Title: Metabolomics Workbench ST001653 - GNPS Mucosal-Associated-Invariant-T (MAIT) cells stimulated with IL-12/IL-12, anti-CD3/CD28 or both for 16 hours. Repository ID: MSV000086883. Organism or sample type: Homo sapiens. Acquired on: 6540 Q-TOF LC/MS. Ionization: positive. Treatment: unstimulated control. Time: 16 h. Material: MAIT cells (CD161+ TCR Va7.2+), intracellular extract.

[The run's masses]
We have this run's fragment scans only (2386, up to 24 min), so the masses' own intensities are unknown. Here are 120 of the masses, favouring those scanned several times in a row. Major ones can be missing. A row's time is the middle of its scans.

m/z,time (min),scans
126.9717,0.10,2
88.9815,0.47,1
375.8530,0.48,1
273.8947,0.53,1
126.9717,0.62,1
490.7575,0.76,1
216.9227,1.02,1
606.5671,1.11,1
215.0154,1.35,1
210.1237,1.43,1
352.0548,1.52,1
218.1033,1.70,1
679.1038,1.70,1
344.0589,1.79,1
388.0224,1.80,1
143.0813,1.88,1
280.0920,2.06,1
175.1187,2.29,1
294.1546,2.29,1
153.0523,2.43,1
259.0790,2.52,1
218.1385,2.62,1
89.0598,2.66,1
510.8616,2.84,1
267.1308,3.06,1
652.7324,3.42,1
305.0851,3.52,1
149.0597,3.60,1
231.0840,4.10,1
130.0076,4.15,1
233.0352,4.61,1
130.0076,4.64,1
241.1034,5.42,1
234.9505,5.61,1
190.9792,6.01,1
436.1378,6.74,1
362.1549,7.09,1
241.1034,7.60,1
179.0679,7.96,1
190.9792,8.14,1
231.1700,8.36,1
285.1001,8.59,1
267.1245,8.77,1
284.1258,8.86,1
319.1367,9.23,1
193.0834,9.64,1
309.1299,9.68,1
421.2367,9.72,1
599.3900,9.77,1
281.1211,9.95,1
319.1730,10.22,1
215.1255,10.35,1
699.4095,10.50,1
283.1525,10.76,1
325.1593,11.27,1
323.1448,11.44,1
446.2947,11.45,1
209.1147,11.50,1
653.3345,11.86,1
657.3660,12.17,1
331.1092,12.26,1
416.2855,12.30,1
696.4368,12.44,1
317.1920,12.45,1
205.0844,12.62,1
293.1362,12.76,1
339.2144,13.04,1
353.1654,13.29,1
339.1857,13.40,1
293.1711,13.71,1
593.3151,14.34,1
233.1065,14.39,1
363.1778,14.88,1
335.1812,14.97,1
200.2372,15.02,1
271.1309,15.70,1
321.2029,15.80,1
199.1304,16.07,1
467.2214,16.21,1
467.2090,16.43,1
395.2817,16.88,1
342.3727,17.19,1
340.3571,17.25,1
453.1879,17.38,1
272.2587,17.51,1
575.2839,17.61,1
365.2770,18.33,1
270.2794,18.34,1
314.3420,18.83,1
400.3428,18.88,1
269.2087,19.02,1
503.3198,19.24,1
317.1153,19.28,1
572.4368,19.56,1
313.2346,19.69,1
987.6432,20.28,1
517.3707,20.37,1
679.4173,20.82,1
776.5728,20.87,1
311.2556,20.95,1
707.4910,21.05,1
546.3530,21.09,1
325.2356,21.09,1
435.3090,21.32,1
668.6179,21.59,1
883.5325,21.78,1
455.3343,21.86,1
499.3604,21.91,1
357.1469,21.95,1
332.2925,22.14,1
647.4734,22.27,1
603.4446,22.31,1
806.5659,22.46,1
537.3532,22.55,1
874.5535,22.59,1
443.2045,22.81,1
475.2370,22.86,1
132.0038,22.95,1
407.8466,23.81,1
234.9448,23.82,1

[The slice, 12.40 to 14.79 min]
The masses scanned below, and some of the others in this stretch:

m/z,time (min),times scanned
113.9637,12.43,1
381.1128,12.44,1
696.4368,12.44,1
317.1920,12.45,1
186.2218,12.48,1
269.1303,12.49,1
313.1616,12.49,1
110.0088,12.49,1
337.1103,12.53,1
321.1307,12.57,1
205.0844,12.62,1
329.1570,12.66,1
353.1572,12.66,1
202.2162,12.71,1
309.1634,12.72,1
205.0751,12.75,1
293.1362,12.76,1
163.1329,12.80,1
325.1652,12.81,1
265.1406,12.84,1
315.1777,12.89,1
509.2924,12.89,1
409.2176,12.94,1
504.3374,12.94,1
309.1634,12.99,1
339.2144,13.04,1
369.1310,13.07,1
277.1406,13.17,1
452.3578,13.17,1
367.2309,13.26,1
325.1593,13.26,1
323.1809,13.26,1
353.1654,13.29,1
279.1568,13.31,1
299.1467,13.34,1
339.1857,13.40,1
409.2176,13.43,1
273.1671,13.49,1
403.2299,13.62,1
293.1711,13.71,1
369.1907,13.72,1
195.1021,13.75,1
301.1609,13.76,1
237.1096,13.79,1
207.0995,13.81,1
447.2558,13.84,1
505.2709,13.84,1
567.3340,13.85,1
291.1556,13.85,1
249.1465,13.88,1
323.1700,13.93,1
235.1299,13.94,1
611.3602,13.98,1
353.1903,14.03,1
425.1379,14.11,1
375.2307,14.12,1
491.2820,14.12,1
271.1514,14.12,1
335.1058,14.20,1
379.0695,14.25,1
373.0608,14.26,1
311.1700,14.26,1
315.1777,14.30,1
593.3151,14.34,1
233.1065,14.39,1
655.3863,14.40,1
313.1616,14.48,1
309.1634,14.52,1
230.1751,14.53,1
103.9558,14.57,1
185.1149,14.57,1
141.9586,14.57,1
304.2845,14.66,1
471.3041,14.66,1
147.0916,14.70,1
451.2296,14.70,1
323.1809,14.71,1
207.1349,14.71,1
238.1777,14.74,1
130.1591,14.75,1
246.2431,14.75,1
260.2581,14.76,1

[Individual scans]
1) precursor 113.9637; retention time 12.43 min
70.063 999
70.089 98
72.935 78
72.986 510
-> Likely inorganic or metal-containing ion. This scan alone may not settle the call.

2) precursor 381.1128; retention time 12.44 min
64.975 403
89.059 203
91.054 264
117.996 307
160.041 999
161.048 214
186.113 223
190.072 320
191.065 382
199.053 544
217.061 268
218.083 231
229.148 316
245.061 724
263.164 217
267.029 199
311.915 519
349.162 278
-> Ion formula probably C17H21N2O6S+. This scan alone may not settle the call.

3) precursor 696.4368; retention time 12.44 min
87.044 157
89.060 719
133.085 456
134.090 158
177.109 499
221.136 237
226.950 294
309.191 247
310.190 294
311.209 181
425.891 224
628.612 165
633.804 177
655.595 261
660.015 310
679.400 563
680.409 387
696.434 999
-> Ion formula probably C30H66NO16+.

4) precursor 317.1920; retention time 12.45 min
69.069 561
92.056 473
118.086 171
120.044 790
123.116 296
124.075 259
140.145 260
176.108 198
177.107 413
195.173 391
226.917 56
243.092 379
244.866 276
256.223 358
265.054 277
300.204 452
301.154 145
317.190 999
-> Fragments with one fitting formula: 123.116 C9H15+.

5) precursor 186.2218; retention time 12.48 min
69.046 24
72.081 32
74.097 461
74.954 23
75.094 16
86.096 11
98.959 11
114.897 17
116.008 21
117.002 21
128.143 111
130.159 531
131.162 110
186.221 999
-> The ion is C12H28N+. Class: Organonitrogen compounds.
Annotated peaks:
m/z 186.221 precursor
m/z 130.159 C8H20N+ loss of C4H8
m/z 128.143 C8H18N+ loss of C4H10
m/z 74.097 C4H12N+
m/z 72.081 C4H10N+

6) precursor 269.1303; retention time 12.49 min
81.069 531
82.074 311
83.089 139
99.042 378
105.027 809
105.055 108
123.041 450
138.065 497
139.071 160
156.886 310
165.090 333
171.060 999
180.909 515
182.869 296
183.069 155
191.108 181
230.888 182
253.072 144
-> Fragments with one fitting formula: 81.069 C6H9+.

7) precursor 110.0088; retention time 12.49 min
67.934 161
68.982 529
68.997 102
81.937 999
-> Likely inorganic or metal-containing ion. This scan alone may not settle the call.

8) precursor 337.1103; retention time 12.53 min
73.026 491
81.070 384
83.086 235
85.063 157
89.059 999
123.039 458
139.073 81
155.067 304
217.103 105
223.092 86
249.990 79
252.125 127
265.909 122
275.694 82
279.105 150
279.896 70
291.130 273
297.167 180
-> Fragments with one fitting formula: 89.059 C4H9O2+, 83.086 C6H11+, 81.070 C6H9+. Often a marker: 89.059 (polyethylene glycol unit); isomers are possible.

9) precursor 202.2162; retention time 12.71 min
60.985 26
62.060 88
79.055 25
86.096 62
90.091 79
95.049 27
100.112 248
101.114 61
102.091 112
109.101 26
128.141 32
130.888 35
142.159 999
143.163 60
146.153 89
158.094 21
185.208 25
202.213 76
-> Likely formula C12H27NO ([M+H]+, ion C12H28NO+). Class: Organonitrogen compounds.
Annotated peaks:
m/z 146.153 C8H20NO+ loss of C4H8
m/z 142.159 C9H20N+ loss of C3H8O
m/z 102.091 C5H12NO+
m/z 100.112 C6H14N+
m/z 90.091 C4H12NO+
m/z 86.096 C5H12N+
m/z 62.060 C2H8NO+
Candidates for C12H27NO [M+H]+, with the chance of each:
4-(dibutylamino)butan-2-ol, CCCCN(CCCC)CCC(C)O (in silico) 0.11
other 0.89

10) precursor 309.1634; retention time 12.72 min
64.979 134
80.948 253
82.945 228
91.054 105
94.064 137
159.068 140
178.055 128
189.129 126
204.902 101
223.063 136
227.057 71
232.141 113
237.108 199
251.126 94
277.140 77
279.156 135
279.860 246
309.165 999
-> Fragments with one fitting formula: 94.064 C6H8N+, 91.054 C7H7+. Often a marker: 91.054 (benzyl or tropylium); isomers are possible.

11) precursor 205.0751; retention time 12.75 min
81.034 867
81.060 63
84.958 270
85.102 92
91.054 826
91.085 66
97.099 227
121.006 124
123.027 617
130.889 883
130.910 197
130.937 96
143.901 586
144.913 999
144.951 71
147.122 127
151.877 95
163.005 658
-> Fragments with one fitting formula: 85.102 C6H13+, 81.034 C5H5O+.

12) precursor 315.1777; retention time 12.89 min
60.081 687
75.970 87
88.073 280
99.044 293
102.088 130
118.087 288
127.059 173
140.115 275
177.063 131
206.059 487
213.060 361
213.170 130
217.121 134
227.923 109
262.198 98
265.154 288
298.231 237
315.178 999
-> Fragments with one fitting formula: 118.087 C5H12NO2+, 99.044 C5H7O2+, 60.081 C3H10N+.

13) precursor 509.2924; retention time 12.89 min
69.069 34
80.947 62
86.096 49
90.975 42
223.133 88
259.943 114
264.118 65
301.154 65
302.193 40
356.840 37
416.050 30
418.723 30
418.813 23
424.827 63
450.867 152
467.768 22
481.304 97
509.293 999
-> Fragments with one fitting formula: 86.096 C5H12N+, 69.069 C5H9+. Often a marker: 86.096 (leucine or isoleucine immonium); isomers are possible.

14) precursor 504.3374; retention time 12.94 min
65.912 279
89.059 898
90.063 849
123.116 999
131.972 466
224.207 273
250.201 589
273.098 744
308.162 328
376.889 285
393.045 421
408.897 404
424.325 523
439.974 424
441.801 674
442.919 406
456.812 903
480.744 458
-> Fragments with one fitting formula: 123.116 C9H15+, 89.059 C4H9O2+. Often a marker: 89.059 (polyethylene glycol unit); isomers are possible.

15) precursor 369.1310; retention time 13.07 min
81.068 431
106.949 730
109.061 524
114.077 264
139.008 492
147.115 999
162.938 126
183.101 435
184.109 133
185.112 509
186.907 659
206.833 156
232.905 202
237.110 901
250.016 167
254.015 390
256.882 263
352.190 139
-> Ion formula probably C19H22NaO6+.

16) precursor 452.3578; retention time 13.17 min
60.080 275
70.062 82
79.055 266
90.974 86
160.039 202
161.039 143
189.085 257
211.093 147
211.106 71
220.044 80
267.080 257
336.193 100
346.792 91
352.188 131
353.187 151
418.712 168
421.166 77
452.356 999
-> Fragments with one fitting formula: 79.055 C6H7+, 60.080 C3H10N+.

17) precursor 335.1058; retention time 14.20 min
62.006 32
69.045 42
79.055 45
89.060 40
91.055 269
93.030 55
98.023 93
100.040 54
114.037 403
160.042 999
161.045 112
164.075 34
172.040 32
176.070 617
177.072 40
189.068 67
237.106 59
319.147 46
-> Penicillin G, C16H18N2O4S, [M+H]+, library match (level 2). SMILES CC1(C)SC2C(NC(=O)Cc3ccccc3)C(=O)N2C1C(=O)O. Class: Carboxylic acids and derivatives.
Annotated peaks:
m/z 189.068 C7H13N2O2S+
m/z 176.070 C10H10NO2+
m/z 160.042 C6H10NO2S+
m/z 114.037 C5H8NS+
m/z 98.023 C4H4NO2+
m/z 91.055 C7H7+ benzyl/tropylium
m/z 69.045 C3H5N2+

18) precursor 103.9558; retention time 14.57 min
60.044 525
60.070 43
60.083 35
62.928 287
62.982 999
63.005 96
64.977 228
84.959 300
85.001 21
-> Likely inorganic or metal-containing ion.

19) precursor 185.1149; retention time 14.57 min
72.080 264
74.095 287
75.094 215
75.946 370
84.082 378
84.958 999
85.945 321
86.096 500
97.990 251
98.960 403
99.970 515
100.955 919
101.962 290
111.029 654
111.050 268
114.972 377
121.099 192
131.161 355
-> Mass differences fit CH2O2 + H2O to 121.099.

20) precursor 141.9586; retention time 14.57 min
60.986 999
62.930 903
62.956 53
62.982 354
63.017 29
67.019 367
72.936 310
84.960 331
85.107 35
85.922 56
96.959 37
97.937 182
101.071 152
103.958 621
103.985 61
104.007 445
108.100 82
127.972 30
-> Likely inorganic or metal-containing ion.

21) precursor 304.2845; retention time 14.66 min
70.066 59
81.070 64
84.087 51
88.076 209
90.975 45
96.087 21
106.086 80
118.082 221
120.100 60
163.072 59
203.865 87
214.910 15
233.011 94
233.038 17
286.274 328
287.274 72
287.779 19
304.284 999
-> Likely formula C17H37NO3 ([M+H]+, ion C17H38NO3+).
Annotated peaks:
m/z 304.284 precursor
m/z 286.274 C17H36NO2+ loss of H2O
m/z 106.086 C4H12NO2+
m/z 88.076 C4H10NO+
m/z 81.070 C6H9+
m/z 70.066 C4H8N+

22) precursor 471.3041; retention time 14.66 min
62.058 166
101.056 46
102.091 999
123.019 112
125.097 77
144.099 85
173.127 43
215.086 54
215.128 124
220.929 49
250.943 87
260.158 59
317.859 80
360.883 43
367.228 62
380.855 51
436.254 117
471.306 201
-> Fragments with one fitting formula: 125.097 C8H13O+, 123.019 C5H3N2O2+.

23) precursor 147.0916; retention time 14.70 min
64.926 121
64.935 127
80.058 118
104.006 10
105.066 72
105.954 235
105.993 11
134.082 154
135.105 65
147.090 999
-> Ion formula probably C9H11N2+. This scan alone may not settle the call.

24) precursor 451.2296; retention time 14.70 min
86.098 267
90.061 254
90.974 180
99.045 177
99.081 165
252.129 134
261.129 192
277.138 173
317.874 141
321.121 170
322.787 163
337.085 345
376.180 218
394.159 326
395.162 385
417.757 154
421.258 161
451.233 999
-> Fragments with one fitting formula: 99.081 C6H11O+, 99.045 C5H7O2+.

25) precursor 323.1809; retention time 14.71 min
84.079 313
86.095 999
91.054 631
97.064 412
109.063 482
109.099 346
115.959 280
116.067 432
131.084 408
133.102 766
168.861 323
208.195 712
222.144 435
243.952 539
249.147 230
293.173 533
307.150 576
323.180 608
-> Fragments with one fitting formula: 133.102 C10H13+, 91.054 C7H7+. Often a marker: 91.054 (benzyl or tropylium); isomers are possible.

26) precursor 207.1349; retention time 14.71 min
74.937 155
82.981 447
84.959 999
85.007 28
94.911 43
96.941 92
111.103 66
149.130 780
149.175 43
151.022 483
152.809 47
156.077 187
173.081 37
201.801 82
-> Ion formula probably C11H20NaO2+. Another ion of the same compound would help confirm this. Some main peaks are unassigned, so the spectrum may be mixed.

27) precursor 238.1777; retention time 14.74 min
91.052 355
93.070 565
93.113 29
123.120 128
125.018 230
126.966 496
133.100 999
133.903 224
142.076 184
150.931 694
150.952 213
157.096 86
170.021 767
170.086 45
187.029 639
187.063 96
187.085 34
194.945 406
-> Ion formula probably C12H25NNaO2+. Another ion of the same compound would help confirm this. Some main peaks are unassigned, so the spectrum may be mixed.

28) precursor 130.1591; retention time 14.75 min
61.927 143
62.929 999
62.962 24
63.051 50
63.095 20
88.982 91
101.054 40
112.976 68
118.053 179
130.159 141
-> Ion formula probably C8H20N+. Some main peaks are unassigned, so the spectrum may be mixed.

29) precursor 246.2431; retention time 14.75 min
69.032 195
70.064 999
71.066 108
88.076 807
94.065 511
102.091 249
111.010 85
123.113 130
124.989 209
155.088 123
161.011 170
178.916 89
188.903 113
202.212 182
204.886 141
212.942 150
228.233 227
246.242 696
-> The ion is C14H32NO2+.

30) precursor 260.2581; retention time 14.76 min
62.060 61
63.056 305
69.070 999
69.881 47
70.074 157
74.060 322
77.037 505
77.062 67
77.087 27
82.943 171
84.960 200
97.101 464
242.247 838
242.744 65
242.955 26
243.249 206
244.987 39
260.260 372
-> Likely formula C15H33NO2 ([M+H]+, ion C15H34NO2+).
Annotated peaks:
m/z 260.260 precursor
m/z 242.247 C15H32NO+ loss of H2O
m/z 97.101 C7H13+
m/z 74.060 C3H8NO+
m/z 69.070 C5H9+
m/z 62.060 C2H8NO+

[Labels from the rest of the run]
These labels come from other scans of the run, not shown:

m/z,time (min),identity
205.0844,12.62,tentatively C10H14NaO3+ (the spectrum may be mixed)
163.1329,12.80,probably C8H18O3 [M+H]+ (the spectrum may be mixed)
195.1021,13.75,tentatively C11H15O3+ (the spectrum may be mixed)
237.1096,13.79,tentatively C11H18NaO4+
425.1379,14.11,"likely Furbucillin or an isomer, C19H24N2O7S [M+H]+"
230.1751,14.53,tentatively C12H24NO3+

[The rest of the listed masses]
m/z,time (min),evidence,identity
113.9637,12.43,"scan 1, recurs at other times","probably an inorganic or metal-containing ion (perhaps background, or a peak's tail)"
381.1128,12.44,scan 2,tentatively C17H21N2O6S+
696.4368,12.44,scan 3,"tentatively C30H66NO16+, in a PEG-type series, so probably a contaminant"
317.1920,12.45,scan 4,unassigned
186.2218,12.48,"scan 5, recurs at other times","C12H28N+ (perhaps background, or a peak's tail)"
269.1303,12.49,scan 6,unassigned
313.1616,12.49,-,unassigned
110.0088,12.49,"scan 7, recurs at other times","probably an inorganic or metal-containing ion (perhaps background, or a peak's tail)"
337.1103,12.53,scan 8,unassigned
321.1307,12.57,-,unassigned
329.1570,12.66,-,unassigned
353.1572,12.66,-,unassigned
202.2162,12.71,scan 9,probably C12H27NO [M+H]+
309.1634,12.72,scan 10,unassigned
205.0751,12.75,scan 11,unassigned
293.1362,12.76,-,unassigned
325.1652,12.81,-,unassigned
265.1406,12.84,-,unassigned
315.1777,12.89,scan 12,unassigned
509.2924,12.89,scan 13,unassigned
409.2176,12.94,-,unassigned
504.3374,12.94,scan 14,unassigned
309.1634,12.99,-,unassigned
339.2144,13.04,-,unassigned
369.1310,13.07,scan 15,tentatively C19H22NaO6+
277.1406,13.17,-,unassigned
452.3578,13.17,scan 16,unassigned
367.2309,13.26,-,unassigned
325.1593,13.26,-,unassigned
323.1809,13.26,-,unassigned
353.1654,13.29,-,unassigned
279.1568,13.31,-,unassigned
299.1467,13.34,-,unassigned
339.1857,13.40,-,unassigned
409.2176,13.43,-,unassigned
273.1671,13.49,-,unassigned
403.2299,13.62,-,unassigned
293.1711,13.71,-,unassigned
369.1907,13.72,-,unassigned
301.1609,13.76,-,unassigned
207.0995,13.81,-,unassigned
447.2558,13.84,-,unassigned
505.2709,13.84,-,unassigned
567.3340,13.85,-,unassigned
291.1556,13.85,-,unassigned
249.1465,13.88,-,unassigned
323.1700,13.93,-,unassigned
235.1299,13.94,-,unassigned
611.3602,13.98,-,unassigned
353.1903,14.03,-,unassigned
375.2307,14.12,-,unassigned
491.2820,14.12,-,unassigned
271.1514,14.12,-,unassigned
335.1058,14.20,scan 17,"putatively Penicillin G, C16H18N2O4S [M+H]+"
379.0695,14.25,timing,probably [M+2Na-H]+ of the molecule that gives 335.1058 (putatively Penicillin G)
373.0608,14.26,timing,probably [M+K]+ of the molecule that gives 335.1058 (putatively Penicillin G)
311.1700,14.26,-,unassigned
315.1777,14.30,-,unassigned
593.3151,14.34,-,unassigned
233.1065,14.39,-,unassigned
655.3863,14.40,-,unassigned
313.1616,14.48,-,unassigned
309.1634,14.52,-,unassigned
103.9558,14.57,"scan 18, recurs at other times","probably an inorganic or metal-containing ion (perhaps background, or a peak's tail)"
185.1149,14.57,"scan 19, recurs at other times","unassigned (perhaps background, or a peak's tail)"
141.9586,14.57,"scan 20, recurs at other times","probably an inorganic or metal-containing ion (perhaps background, or a peak's tail)"
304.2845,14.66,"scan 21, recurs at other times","probably C17H37NO3 [M+H]+ (perhaps background, or a peak's tail)"
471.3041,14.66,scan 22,unassigned
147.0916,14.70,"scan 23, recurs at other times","tentatively C9H11N2+ (perhaps background, or a peak's tail)"
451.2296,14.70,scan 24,unassigned
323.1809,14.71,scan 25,unassigned
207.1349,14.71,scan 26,tentatively C11H20NaO2+ (the spectrum may be mixed)
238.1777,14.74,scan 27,tentatively C12H25NNaO2+ (the spectrum may be mixed)
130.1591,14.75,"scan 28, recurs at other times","tentatively C8H20N+ (the spectrum may be mixed) (perhaps background, or a peak's tail)"
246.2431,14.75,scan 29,probably C14H32NO2+
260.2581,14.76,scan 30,probably C15H33NO2 [M+H]+

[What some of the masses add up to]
- At 14.20 min, 3 masses probably come from one molecule, putatively Penicillin G (C16H18N2O4S): 335.1058 [M+H]+, 373.0608 [M+K]+ and 379.0695 [M+2Na-H]+.